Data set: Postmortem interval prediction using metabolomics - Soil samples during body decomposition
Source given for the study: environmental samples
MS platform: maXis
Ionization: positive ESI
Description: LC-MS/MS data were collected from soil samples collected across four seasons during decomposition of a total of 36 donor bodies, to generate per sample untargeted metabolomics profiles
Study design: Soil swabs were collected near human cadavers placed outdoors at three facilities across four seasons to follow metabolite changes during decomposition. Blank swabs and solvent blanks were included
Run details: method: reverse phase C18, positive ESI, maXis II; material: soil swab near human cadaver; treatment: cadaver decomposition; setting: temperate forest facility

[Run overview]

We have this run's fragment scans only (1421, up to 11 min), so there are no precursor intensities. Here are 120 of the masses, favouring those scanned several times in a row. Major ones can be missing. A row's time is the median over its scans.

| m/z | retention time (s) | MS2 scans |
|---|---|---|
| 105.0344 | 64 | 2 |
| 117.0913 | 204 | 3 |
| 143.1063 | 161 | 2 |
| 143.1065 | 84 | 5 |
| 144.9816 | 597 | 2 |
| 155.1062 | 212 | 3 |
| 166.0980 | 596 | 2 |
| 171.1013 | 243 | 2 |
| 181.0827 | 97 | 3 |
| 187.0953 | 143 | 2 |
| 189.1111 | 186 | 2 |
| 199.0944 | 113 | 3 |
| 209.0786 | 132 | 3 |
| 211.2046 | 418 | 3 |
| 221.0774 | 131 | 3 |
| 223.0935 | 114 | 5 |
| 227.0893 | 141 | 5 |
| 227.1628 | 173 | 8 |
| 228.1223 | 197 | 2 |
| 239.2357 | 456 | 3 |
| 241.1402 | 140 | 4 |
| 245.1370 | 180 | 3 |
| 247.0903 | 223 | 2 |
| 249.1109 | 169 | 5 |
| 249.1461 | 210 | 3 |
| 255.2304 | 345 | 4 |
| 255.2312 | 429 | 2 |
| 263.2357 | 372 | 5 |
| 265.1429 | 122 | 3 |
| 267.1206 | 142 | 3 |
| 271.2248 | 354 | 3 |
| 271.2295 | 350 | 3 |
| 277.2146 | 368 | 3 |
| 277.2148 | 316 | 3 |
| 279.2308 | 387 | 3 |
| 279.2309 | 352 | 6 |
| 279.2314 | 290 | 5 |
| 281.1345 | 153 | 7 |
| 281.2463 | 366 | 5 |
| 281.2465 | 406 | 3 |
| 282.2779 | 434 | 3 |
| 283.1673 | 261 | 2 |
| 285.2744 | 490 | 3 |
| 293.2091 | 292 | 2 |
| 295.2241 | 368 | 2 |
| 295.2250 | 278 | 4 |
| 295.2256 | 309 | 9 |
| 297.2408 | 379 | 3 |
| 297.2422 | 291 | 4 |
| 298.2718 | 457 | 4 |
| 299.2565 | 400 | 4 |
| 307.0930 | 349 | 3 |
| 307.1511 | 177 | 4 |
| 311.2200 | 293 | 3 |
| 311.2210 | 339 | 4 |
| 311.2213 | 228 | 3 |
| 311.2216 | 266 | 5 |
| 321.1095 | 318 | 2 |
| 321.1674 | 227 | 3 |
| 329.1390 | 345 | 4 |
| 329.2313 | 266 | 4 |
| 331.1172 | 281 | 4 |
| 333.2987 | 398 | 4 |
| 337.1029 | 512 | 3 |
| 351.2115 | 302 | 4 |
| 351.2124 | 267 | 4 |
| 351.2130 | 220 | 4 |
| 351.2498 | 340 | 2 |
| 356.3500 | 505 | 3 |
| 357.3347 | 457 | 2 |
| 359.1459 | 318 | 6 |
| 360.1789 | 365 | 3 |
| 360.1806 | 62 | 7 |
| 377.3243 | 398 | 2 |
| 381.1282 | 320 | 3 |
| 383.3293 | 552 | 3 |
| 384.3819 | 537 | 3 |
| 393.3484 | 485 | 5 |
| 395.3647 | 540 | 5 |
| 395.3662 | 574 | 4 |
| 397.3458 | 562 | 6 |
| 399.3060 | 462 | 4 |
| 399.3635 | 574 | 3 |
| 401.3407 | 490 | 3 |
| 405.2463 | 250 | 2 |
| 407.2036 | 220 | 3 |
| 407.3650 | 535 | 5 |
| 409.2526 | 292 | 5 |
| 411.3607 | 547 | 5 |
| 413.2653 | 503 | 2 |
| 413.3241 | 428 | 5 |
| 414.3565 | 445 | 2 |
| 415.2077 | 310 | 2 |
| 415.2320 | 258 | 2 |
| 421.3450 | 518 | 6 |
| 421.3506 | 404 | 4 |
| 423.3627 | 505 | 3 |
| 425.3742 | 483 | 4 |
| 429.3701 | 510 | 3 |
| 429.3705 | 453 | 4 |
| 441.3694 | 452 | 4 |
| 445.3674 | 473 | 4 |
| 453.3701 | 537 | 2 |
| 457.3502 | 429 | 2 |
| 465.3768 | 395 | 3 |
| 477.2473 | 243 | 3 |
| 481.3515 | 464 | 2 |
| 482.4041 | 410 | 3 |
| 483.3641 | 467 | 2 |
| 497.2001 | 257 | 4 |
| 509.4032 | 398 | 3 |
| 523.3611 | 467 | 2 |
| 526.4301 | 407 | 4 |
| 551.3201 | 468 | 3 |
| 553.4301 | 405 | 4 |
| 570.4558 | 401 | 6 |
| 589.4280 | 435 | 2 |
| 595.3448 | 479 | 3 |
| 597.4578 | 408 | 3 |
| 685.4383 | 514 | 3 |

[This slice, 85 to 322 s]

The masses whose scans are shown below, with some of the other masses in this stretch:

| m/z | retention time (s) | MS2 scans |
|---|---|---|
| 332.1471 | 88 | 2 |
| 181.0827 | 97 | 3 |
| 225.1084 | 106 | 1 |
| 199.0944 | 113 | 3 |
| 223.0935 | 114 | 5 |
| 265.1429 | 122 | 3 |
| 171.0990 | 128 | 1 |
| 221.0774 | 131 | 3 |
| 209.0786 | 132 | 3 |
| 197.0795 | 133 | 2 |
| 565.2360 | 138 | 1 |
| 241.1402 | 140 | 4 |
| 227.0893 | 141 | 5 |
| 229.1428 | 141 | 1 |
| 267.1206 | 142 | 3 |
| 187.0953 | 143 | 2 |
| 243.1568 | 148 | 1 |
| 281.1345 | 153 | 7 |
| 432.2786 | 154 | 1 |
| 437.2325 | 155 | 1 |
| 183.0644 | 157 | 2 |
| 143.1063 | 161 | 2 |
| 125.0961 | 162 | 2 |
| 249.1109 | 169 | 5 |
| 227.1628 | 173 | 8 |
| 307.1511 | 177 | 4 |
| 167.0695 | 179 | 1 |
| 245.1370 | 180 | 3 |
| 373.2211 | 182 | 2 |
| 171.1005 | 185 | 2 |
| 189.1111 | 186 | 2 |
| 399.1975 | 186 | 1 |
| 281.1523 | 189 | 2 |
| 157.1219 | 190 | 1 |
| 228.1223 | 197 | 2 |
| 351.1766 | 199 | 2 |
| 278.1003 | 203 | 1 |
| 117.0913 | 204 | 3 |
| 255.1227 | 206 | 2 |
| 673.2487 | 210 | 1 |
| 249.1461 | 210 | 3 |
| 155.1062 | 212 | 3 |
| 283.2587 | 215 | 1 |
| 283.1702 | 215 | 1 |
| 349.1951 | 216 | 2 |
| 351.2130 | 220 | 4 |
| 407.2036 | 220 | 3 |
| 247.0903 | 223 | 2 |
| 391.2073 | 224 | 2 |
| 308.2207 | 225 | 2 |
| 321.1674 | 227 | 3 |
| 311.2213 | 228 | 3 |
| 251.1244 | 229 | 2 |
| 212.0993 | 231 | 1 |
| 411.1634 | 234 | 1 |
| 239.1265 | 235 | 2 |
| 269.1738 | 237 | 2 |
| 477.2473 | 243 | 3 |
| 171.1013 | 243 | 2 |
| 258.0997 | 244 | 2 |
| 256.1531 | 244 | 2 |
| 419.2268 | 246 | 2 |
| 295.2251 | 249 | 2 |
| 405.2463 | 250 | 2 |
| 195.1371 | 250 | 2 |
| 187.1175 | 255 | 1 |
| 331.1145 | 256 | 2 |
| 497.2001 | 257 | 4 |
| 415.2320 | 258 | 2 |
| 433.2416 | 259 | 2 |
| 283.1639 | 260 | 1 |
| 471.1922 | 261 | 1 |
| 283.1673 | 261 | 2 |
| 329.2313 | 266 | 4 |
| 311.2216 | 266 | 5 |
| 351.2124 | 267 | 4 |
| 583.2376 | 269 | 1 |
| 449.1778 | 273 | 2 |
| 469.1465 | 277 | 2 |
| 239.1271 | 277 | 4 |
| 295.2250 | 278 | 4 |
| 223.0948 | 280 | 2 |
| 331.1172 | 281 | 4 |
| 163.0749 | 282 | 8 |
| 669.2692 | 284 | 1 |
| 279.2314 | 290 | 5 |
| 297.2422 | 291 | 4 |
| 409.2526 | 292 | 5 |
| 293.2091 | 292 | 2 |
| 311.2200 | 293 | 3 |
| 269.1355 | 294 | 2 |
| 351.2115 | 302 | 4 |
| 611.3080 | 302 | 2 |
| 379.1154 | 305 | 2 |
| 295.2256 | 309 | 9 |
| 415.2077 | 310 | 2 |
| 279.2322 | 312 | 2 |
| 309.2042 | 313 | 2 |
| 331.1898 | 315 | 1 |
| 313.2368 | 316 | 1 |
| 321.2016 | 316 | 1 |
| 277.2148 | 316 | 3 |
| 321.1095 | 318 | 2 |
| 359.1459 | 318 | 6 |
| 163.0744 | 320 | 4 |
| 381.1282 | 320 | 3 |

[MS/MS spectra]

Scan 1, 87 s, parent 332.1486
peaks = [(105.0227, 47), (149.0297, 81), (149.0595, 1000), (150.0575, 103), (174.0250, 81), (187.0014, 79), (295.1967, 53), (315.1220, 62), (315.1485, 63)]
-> Likely formula C18H18O5 ([M+NH4]+, ion C18H22NO5+). Confidence 0.91.
Structure candidates for C18H18O5 [M+NH4]+, most likely first: Diethylene glycol dibenzoate, O=C(OCCOCCOC(=O)c1ccccc1)c1ccccc1 (26%); other (74%)
Annotated peaks: m/z 149.0595 C9H9O2+; m/z 315.1220 C18H19O5+

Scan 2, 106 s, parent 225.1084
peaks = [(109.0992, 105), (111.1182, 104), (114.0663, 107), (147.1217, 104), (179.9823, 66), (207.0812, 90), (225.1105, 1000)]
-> Ion formula probably C10H18NaO4+. A better scan would help confirm this. Confidence 0.75.
Annotated peaks: m/z 111.1182 C8H15+; m/z 225.1105 C10H18NaO4+ precursor

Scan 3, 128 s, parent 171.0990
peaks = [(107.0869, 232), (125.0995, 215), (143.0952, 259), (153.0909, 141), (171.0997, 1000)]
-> Ion formula probably C9H15O3+. A better scan would help confirm this.

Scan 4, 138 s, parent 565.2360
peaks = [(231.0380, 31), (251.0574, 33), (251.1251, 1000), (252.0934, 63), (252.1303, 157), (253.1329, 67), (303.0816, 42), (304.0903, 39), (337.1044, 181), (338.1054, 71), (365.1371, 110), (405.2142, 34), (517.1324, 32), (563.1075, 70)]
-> Ion formula probably C30H38NaO9+. Confidence 0.57.

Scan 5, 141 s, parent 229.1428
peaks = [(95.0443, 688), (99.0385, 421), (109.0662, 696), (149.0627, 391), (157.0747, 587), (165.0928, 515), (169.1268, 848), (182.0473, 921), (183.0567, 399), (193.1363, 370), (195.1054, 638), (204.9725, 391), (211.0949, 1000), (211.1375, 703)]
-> Ion formula probably C12H21O4+. A better scan would help confirm this. Some main peaks are unassigned, so the spectrum may be mixed.

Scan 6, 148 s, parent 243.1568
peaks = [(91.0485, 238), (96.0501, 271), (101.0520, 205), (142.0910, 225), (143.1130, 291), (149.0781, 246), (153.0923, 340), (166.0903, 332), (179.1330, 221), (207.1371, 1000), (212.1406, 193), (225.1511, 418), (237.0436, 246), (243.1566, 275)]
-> Ion formula probably C13H23O4+. A better scan would help confirm this. Some main peaks are unassigned, so the spectrum may be mixed.

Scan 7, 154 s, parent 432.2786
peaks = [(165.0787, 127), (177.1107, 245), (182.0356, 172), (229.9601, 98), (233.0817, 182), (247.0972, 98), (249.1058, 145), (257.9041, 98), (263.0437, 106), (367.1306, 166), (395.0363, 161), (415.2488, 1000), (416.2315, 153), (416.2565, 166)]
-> [M+NH4]+ of C18H38O10, probably Nonaethylene glycol, OCCOCCOCCOCCOCCOCCOCCOCCOCCO. Confidence 0.79. Class: Organooxygen compounds. A better scan would help confirm this.
Structure candidates for C18H38O10 [M+NH4]+, most likely first: Nonaethylene glycol, OCCOCCOCCOCCOCCOCCOCCOCCOCCO (79%); other (21%)
Annotated peaks: m/z 177.1107 C8H17O4+; m/z 415.2488 C18H39O10+

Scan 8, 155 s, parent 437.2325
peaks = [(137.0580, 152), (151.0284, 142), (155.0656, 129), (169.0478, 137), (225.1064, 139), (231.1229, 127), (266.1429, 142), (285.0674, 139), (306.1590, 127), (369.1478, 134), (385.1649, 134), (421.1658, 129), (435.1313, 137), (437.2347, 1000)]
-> Comes out with scan 7, and together they fit one molecule, C18H38O10, as [M+NH4]+ there and [M+Na]+ here. That would make the ion C18H38NaO10+.

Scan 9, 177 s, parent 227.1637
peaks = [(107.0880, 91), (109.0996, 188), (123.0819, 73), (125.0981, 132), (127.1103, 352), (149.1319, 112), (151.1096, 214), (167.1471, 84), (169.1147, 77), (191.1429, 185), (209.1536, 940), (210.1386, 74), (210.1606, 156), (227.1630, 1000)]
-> Composition C13H23O3+; not identified further. Confidence 1.00.
Annotated peaks: m/z 109.0996 C8H13+; m/z 123.0819 C8H11O+; m/z 127.1103 C8H15O+; m/z 149.1319 C11H17+; m/z 191.1429 C13H19O+; m/z 209.1536 C13H21O2+; m/z 227.1630 C13H23O3+ precursor

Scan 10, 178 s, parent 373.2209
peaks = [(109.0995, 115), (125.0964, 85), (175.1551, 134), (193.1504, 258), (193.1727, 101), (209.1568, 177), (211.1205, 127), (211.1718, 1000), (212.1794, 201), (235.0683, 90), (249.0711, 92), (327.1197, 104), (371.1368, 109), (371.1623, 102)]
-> Composition C19H33O7+; not identified further. A better scan would help confirm this. Some main peaks are unassigned, so the spectrum may be mixed.

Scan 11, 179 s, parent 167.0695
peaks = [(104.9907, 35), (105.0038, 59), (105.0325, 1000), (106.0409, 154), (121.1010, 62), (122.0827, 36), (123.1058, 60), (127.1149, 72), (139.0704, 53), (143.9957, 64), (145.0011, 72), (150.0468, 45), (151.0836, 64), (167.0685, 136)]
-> [M+H]+ of C9H10O3; best candidate, uncertain: 2-Hydroxyethyl benzoate, O=C(OCCO)c1ccccc1. A better scan would help confirm this. Confidence 0.62.
Structure candidates for C9H10O3 [M+H]+, most likely first: 2-Hydroxyethyl benzoate, O=C(OCCO)c1ccccc1 (62%); 2-phenyl-1,3-dioxolan-2-ol, OC1(c2ccccc2)OCCO1 (3%); other (35%)
Annotated peaks: m/z 105.0325 C7H5O+; m/z 167.0685 C9H11O3+ precursor

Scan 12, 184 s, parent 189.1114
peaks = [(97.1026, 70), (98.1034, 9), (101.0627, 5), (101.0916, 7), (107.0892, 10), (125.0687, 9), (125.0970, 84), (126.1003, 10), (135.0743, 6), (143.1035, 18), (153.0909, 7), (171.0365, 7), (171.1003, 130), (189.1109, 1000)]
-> [M+H]+, C9H16O4, O=C(O)CCCCCCCC(=O)O, Azelaic acid [level 2] Lipid shorthand: FA 9:1;O2. (Fatty Acyls).
Annotated peaks: m/z 97.1026 C7H13+; m/z 125.0970 C8H13O+; m/z 153.0909 C9H13O2+; m/z 171.1003 C9H15O3+; m/z 189.1109 C9H17O4+ precursor

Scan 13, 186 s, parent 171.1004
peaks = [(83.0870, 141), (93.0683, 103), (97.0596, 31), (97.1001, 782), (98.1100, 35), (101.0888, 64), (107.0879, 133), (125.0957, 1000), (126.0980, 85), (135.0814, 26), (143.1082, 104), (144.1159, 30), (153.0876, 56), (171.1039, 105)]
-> Elutes with scan 12, and the two masses fit one molecule, C9H16O4, as [M+H]+ there and [M+H-H2O]+ here. The ion is then C9H15O3+.
Annotated peaks: m/z 83.0870 C6H11+; m/z 93.0683 C7H9+; m/z 97.1001 C7H13+; m/z 125.0957 C8H13O+; m/z 143.1082 C8H15O2+

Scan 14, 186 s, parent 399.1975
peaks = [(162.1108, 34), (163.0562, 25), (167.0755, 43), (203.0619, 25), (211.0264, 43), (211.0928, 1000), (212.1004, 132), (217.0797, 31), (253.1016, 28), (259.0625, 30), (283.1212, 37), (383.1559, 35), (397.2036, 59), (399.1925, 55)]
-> Elutes with scan 12, and together they fit one molecule, C9H16O4, as [M+H]+ there and [2M+Na]+ here. The ion is then C18H32NaO8+.
Annotated peaks: m/z 211.0928 C9H16NaO4+

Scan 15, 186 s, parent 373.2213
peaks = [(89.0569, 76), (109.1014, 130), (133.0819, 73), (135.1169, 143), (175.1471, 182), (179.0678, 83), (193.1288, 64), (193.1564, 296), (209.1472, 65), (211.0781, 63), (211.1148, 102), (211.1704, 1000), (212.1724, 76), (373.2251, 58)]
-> Likely formula C19H32O7 ([M+H]+, ion C19H33O7+). Confidence 0.90. Class: Fatty Acyls.
Annotated peaks: m/z 109.1014 C8H13+; m/z 135.1169 C10H15+; m/z 175.1471 C13H19+; m/z 193.1564 C13H21O+; m/z 211.1704 C13H23O2+; m/z 373.2251 C19H33O7+ precursor

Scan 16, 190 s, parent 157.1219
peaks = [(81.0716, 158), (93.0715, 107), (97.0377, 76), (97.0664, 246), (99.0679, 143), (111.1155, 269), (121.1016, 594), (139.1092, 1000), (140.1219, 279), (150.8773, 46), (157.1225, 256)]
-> Likely formula C9H16O2 ([M+H]+, ion C9H17O2+).

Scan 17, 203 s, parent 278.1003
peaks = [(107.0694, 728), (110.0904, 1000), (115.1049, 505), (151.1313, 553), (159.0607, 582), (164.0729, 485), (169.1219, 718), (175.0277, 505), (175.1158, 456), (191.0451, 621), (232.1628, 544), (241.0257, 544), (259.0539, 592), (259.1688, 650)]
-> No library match. No formula scored well. By mass alone: 107.0694 C4H11O3+.

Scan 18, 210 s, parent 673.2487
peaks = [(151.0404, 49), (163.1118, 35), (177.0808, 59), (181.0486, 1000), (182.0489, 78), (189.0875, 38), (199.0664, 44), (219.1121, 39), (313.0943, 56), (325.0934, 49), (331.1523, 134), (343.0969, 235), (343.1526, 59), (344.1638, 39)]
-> Likely formula C34H40O14 ([M+H]+, ion C34H41O14+). Confidence 0.82. Class: Tannins. A better scan would help confirm this.
Annotated peaks: m/z 151.0404 C8H7O3+; m/z 181.0486 C9H9O4+; m/z 313.0943 C14H17O8+; m/z 325.0934 C15H17O8+; m/z 331.1523 C19H23O5+; m/z 343.0969 C22H15O4+; m/z 343.1526 C20H23O5+

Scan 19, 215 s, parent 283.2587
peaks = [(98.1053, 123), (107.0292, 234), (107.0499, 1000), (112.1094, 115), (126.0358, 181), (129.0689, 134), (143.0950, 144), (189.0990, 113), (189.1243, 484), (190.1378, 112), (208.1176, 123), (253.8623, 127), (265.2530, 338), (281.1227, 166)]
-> Ion formula probably C18H35O2+. A better scan would help confirm this.

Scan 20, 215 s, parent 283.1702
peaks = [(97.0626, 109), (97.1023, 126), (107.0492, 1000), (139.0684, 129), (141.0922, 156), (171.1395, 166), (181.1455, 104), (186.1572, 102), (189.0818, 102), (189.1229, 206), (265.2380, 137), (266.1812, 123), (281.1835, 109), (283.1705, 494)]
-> Ion formula probably C19H23O2+. A better scan would help confirm this.

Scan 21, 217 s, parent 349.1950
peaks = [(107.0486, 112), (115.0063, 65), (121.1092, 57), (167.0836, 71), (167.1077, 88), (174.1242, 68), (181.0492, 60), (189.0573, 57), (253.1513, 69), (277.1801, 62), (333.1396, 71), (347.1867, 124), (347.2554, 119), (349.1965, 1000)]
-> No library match. No formula scored well.

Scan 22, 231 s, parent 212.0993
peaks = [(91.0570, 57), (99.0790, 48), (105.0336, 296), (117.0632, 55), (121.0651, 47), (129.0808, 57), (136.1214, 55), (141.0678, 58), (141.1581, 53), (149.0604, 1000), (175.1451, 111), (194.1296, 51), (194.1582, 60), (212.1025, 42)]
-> [M+H]+ of C11H14O4, probably 2-(2-Hydroxyethoxy)ethyl benzoate, O=C(OCCOCCO)c1ccccc1. Confidence 0.76. Class: Benzene and substituted derivatives. What was isolated is the M+1 isotope of that ion.

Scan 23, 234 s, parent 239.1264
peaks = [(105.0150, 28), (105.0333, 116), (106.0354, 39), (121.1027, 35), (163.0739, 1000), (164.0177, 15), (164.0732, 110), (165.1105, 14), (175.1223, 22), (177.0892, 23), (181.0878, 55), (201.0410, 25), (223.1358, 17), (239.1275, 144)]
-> Likely formula C13H18O4 ([M+H]+, ion C13H19O4+). Confidence 0.98. Class: Benzene and substituted derivatives.
Annotated peaks: m/z 105.0333 C7H5O+; m/z 163.0739 C10H11O2+; m/z 181.0878 C10H13O3+; m/z 239.1275 C13H19O4+ precursor

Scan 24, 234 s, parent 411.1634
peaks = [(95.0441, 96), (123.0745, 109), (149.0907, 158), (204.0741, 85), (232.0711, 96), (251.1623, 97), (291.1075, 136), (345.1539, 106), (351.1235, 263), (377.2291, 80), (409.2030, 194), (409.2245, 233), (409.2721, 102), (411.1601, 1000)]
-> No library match. No formula scored well. By mass alone: 149.0907 C5H13N2O3+.

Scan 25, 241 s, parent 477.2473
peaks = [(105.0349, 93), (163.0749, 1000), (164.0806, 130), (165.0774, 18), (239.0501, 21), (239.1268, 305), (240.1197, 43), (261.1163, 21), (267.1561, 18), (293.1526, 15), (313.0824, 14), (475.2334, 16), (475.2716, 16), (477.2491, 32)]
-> Composition C26H37O8+; not identified further. Confidence 0.99. Class: Benzene and substituted derivatives.
Annotated peaks: m/z 105.0349 C7H5O+; m/z 163.0749 C10H11O2+; m/z 239.1268 C13H19O4+; m/z 477.2491 C26H37O8+ precursor

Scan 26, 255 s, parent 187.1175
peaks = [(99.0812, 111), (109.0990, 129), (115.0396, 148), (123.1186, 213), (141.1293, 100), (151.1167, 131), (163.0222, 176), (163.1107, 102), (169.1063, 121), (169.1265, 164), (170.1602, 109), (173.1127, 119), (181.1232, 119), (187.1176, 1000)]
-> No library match. No formula scored well. Losses from the precursor: H2O to 169.1063. By mass alone: 123.1186 C9H15+.

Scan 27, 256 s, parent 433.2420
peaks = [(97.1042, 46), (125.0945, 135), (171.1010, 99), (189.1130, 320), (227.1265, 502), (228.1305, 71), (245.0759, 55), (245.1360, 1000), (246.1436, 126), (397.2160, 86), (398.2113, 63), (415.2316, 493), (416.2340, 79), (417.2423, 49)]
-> Ion formula probably C21H37O9+.
Annotated peaks: m/z 125.0945 C8H13O+; m/z 171.1010 C9H15O3+; m/z 189.1130 C9H17O4+; m/z 227.1265 C12H19O4+; m/z 245.1360 C12H21O5+; m/z 415.2316 C21H35O8+

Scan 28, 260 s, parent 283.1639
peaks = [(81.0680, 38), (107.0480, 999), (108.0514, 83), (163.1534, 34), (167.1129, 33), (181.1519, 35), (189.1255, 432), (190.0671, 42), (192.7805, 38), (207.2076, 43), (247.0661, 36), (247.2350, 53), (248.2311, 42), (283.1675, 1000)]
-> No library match. Candidate ion formulas, none certain: C14H23N2O4+, score 0.21.

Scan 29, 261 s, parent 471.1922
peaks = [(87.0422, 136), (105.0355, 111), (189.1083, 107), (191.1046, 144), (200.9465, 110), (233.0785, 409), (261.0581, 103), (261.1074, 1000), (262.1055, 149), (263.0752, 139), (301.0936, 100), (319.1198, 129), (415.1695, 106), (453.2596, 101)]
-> Ion formula probably C24H32NaO8+. A better scan would help confirm this. Confidence 0.52.
Annotated peaks: m/z 87.0422 C4H7O2+; m/z 261.1074 C13H18NaO4+; m/z 301.0936 C13H17O8+; m/z 319.1198 C17H19O6+; m/z 415.1695 C21H28NaO7+

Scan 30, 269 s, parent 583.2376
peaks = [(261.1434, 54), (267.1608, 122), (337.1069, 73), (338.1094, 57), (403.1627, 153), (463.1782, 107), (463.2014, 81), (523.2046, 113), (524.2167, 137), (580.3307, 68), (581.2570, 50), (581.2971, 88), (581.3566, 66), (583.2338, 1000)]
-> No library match. Candidate ion formulas, none certain: C26H39N4O9S+, score 0.09.

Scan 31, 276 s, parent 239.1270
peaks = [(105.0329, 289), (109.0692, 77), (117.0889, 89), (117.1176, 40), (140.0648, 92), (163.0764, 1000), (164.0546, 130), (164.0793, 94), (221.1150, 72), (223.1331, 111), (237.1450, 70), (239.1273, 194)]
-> Likely formula C13H18O4 ([M+H]+, ion C13H19O4+). Confidence 0.96. Class: Benzene and substituted derivatives.
Annotated peaks: m/z 105.0329 C7H5O+; m/z 163.0764 C10H11O2+; m/z 221.1150 C13H17O3+; m/z 239.1273 C13H19O4+ precursor

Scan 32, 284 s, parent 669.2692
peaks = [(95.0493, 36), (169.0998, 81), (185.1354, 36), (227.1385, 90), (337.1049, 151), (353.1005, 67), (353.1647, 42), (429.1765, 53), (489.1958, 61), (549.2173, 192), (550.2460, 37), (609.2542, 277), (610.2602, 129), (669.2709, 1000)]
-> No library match. Candidate ion formulas, none certain: C27H45N2O17+, score 0.08. Losses from the precursor: C2H4O2 to 609.2542.

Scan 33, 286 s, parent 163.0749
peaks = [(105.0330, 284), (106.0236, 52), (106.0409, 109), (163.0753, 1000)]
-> Likely formula C10H10O2 ([M+H]+, ion C10H11O2+). Confidence 0.91.
Structure candidates for C10H10O2 [M+H]+, most likely first: Benzoylacetone, CC(=O)CC(=O)c1ccccc1 (30%); Allyl benzoate, C=CCOC(=O)c1ccccc1 (10%); 1-hexa-1,3,5-triynoxybutan-2-ol, C#CC#CC#COCC(O)CC (7%); other (53%)
Annotated peaks: m/z 105.0330 C7H5O+; m/z 163.0753 C10H11O2+ precursor

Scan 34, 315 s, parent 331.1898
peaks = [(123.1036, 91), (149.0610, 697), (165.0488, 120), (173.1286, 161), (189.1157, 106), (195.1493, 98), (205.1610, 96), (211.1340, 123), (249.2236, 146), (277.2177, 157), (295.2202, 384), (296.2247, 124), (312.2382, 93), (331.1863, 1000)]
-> Ion formula probably C20H27O4+.

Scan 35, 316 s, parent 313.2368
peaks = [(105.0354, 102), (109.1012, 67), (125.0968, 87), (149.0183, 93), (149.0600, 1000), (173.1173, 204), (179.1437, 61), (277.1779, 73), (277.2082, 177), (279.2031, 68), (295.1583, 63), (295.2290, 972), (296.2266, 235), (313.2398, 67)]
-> Likely formula C18H32O4 ([M+H]+, ion C18H33O4+). Confidence 0.77.
Annotated peaks: m/z 109.1012 C8H13+; m/z 125.0968 C8H13O+; m/z 149.0600 C9H9O2+; m/z 173.1173 C9H17O3+; m/z 179.1437 C12H19O+; m/z 295.2290 C18H31O3+; m/z 313.2398 C18H33O4+ precursor

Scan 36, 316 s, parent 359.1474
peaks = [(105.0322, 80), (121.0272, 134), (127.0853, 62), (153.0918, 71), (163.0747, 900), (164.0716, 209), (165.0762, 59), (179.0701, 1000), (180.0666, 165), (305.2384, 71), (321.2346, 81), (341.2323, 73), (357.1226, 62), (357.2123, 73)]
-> Composition C20H23O6+; not identified further. Confidence 0.97.
Annotated peaks: m/z 105.0322 C7H5O+; m/z 121.0272 C7H5O2+; m/z 153.0918 C9H13O2+; m/z 163.0747 C10H11O2+; m/z 179.0701 C10H11O3+

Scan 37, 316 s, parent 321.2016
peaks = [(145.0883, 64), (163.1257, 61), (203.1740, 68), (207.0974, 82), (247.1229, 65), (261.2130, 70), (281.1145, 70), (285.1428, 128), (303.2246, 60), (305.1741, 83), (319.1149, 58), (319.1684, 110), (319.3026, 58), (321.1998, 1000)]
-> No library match. No formula scored well.

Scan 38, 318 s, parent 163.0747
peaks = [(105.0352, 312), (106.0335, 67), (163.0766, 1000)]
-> Composition C10H11O2+; not identified further. Confidence 1.00.
Structure candidates, most likely first: Allyl benzoate, C=CCOC(=O)c1ccccc1 as [M+H]+ (11%); Benzoylacetone, CC(=O)CC(=O)c1ccccc1 as [M+H]+ (11%); 3-hydroxypropyl benzoate, O=C(OCCCO)c1ccccc1 as [M+H-H2O]+ (6%); other (72%)
Annotated peaks: m/z 105.0352 C7H5O+; m/z 163.0766 C10H11O2+ precursor

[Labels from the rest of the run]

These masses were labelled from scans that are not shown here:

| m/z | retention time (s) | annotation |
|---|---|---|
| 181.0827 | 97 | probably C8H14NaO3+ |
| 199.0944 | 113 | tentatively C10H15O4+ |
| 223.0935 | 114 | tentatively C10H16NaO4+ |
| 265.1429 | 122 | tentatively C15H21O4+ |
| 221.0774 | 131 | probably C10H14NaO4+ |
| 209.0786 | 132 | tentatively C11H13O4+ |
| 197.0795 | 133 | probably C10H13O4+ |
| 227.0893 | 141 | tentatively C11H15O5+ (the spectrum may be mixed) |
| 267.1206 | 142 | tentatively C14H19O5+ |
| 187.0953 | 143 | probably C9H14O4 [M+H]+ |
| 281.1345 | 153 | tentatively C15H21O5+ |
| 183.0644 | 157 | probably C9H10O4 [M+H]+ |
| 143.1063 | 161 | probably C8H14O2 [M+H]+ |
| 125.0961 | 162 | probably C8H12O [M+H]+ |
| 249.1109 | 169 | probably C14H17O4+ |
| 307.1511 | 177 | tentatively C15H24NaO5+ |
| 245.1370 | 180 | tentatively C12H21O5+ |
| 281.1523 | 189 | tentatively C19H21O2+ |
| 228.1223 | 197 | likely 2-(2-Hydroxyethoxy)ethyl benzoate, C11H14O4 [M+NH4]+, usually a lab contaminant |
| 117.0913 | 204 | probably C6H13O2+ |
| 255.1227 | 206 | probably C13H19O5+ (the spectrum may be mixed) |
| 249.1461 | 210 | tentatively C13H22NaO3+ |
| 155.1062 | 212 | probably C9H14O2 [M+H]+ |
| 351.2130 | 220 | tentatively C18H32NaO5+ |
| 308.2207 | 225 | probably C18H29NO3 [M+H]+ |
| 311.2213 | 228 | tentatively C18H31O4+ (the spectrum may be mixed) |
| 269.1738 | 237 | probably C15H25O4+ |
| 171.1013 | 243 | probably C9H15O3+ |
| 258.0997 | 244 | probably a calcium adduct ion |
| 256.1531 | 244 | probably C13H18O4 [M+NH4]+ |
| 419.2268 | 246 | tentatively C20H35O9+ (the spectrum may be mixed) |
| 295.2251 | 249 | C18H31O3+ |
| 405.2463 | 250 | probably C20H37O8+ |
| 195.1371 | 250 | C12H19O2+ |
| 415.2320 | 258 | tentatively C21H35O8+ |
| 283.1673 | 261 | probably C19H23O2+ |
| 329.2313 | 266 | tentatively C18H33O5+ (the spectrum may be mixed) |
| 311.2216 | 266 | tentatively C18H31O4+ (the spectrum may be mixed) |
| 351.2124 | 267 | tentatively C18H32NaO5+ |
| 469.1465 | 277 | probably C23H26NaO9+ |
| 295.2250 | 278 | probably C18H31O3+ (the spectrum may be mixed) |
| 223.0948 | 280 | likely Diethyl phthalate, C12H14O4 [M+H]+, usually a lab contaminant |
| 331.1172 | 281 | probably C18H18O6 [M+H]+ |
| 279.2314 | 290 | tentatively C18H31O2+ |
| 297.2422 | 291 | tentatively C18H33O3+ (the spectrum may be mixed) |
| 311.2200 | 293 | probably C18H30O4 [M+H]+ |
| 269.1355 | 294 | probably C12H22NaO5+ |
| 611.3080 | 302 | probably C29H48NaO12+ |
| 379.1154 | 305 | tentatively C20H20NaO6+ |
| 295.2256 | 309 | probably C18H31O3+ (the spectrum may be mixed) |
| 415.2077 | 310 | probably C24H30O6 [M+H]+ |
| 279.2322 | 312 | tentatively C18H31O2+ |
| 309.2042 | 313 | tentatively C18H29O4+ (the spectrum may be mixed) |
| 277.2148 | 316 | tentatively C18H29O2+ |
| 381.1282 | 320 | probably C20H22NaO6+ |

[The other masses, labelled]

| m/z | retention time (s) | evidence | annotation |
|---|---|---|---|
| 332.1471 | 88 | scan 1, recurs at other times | probably C18H18O5 [M+NH4]+ (perhaps background, or a peak's tail) |
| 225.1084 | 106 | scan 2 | tentatively C10H18NaO4+ |
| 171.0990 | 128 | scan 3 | tentatively C9H15O3+ |
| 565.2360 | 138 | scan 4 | tentatively C30H38NaO9+ |
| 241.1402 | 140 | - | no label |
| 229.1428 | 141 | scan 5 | tentatively C12H21O4+ (the spectrum may be mixed) |
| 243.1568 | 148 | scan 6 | tentatively C13H23O4+ (the spectrum may be mixed) |
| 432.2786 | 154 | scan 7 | likely Nonaethylene glycol, C18H38O10 [M+NH4]+, usually a lab contaminant |
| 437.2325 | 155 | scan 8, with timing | probably [M+Na]+ of the molecule that gives 432.2786 (likely Nonaethylene glycol), usually a lab contaminant |
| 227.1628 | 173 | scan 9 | C13H23O3+ |
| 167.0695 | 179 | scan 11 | tentatively 2-Hydroxyethyl benzoate, C9H10O3 [M+H]+, usually a lab contaminant |
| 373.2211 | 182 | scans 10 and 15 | probably C19H32O7 [M+H]+ |
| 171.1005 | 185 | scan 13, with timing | probably [M+H-H2O]+ of the molecule that gives 189.1111 (putatively Azelaic acid) |
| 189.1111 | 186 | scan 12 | putatively Azelaic acid, C9H16O4 [M+H]+ |
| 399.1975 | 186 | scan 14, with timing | probably [2M+Na]+ of the molecule that gives 189.1111 (putatively Azelaic acid) |
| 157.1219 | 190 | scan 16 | probably C9H16O2 [M+H]+ |
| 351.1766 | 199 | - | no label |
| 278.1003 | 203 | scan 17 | no label |
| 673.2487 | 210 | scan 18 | probably C34H40O14 [M+H]+ |
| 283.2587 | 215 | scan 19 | tentatively C18H35O2+ |
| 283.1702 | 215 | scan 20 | tentatively C19H23O2+ |
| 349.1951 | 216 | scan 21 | no label |
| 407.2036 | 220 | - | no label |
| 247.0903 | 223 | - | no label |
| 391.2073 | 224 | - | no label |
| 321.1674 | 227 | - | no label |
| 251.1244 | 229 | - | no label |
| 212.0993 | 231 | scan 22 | perhaps an isotope peak of C11H15O4+ |
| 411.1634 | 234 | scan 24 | no label |
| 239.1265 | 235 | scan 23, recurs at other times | probably C13H18O4 [M+H]+ (perhaps background, or a peak's tail) |
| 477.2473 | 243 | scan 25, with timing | probably [2M+H]+ of the molecule that gives 256.1531 (C13H18O4) |
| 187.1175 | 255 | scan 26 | no label |
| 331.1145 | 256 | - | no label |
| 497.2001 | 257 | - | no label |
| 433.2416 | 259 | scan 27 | tentatively C21H37O9+ |
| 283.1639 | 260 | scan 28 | no label |
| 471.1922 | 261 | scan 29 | tentatively C24H32NaO8+ |
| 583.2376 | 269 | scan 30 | no label |
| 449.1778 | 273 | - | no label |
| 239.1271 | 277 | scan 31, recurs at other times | probably C13H18O4 [M+H]+ (perhaps background, or a peak's tail) |
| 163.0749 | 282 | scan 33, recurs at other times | probably C10H10O2 [M+H]+ (perhaps background, or a peak's tail) |
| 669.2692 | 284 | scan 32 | no label |
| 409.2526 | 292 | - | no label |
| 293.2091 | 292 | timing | probably [M+H-H2O]+ of the molecule that gives 311.2200 (C18H30O4) |
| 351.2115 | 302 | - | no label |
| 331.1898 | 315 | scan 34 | tentatively C20H27O4+ |
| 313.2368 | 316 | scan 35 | probably C18H32O4 [M+H]+ |
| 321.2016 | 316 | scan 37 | no label |
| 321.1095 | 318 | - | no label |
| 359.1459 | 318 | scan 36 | C20H23O6+ |
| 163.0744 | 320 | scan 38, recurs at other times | C10H11O2+ (perhaps background, or a peak's tail) |

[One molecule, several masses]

- At 154 s, 2 masses probably come from one molecule, likely Nonaethylene glycol (C18H38O10), usually a lab contaminant: 432.2786 [M+NH4]+ and 437.2325 [M+Na]+.
- At 186 s, 3 masses probably come from one molecule, putatively Azelaic acid (C9H16O4): 189.1111 [M+H]+, 171.1005 [M+H-H2O]+ and 399.1975 [2M+Na]+.
- At 244 s, 2 masses probably come from one molecule, C13H18O4: 256.1531 [M+NH4]+ and 477.2473 [2M+H]+.
- At 293 s, 2 masses probably come from one molecule, C18H30O4: 311.2200 [M+H]+ and 293.2091 [M+H-H2O]+.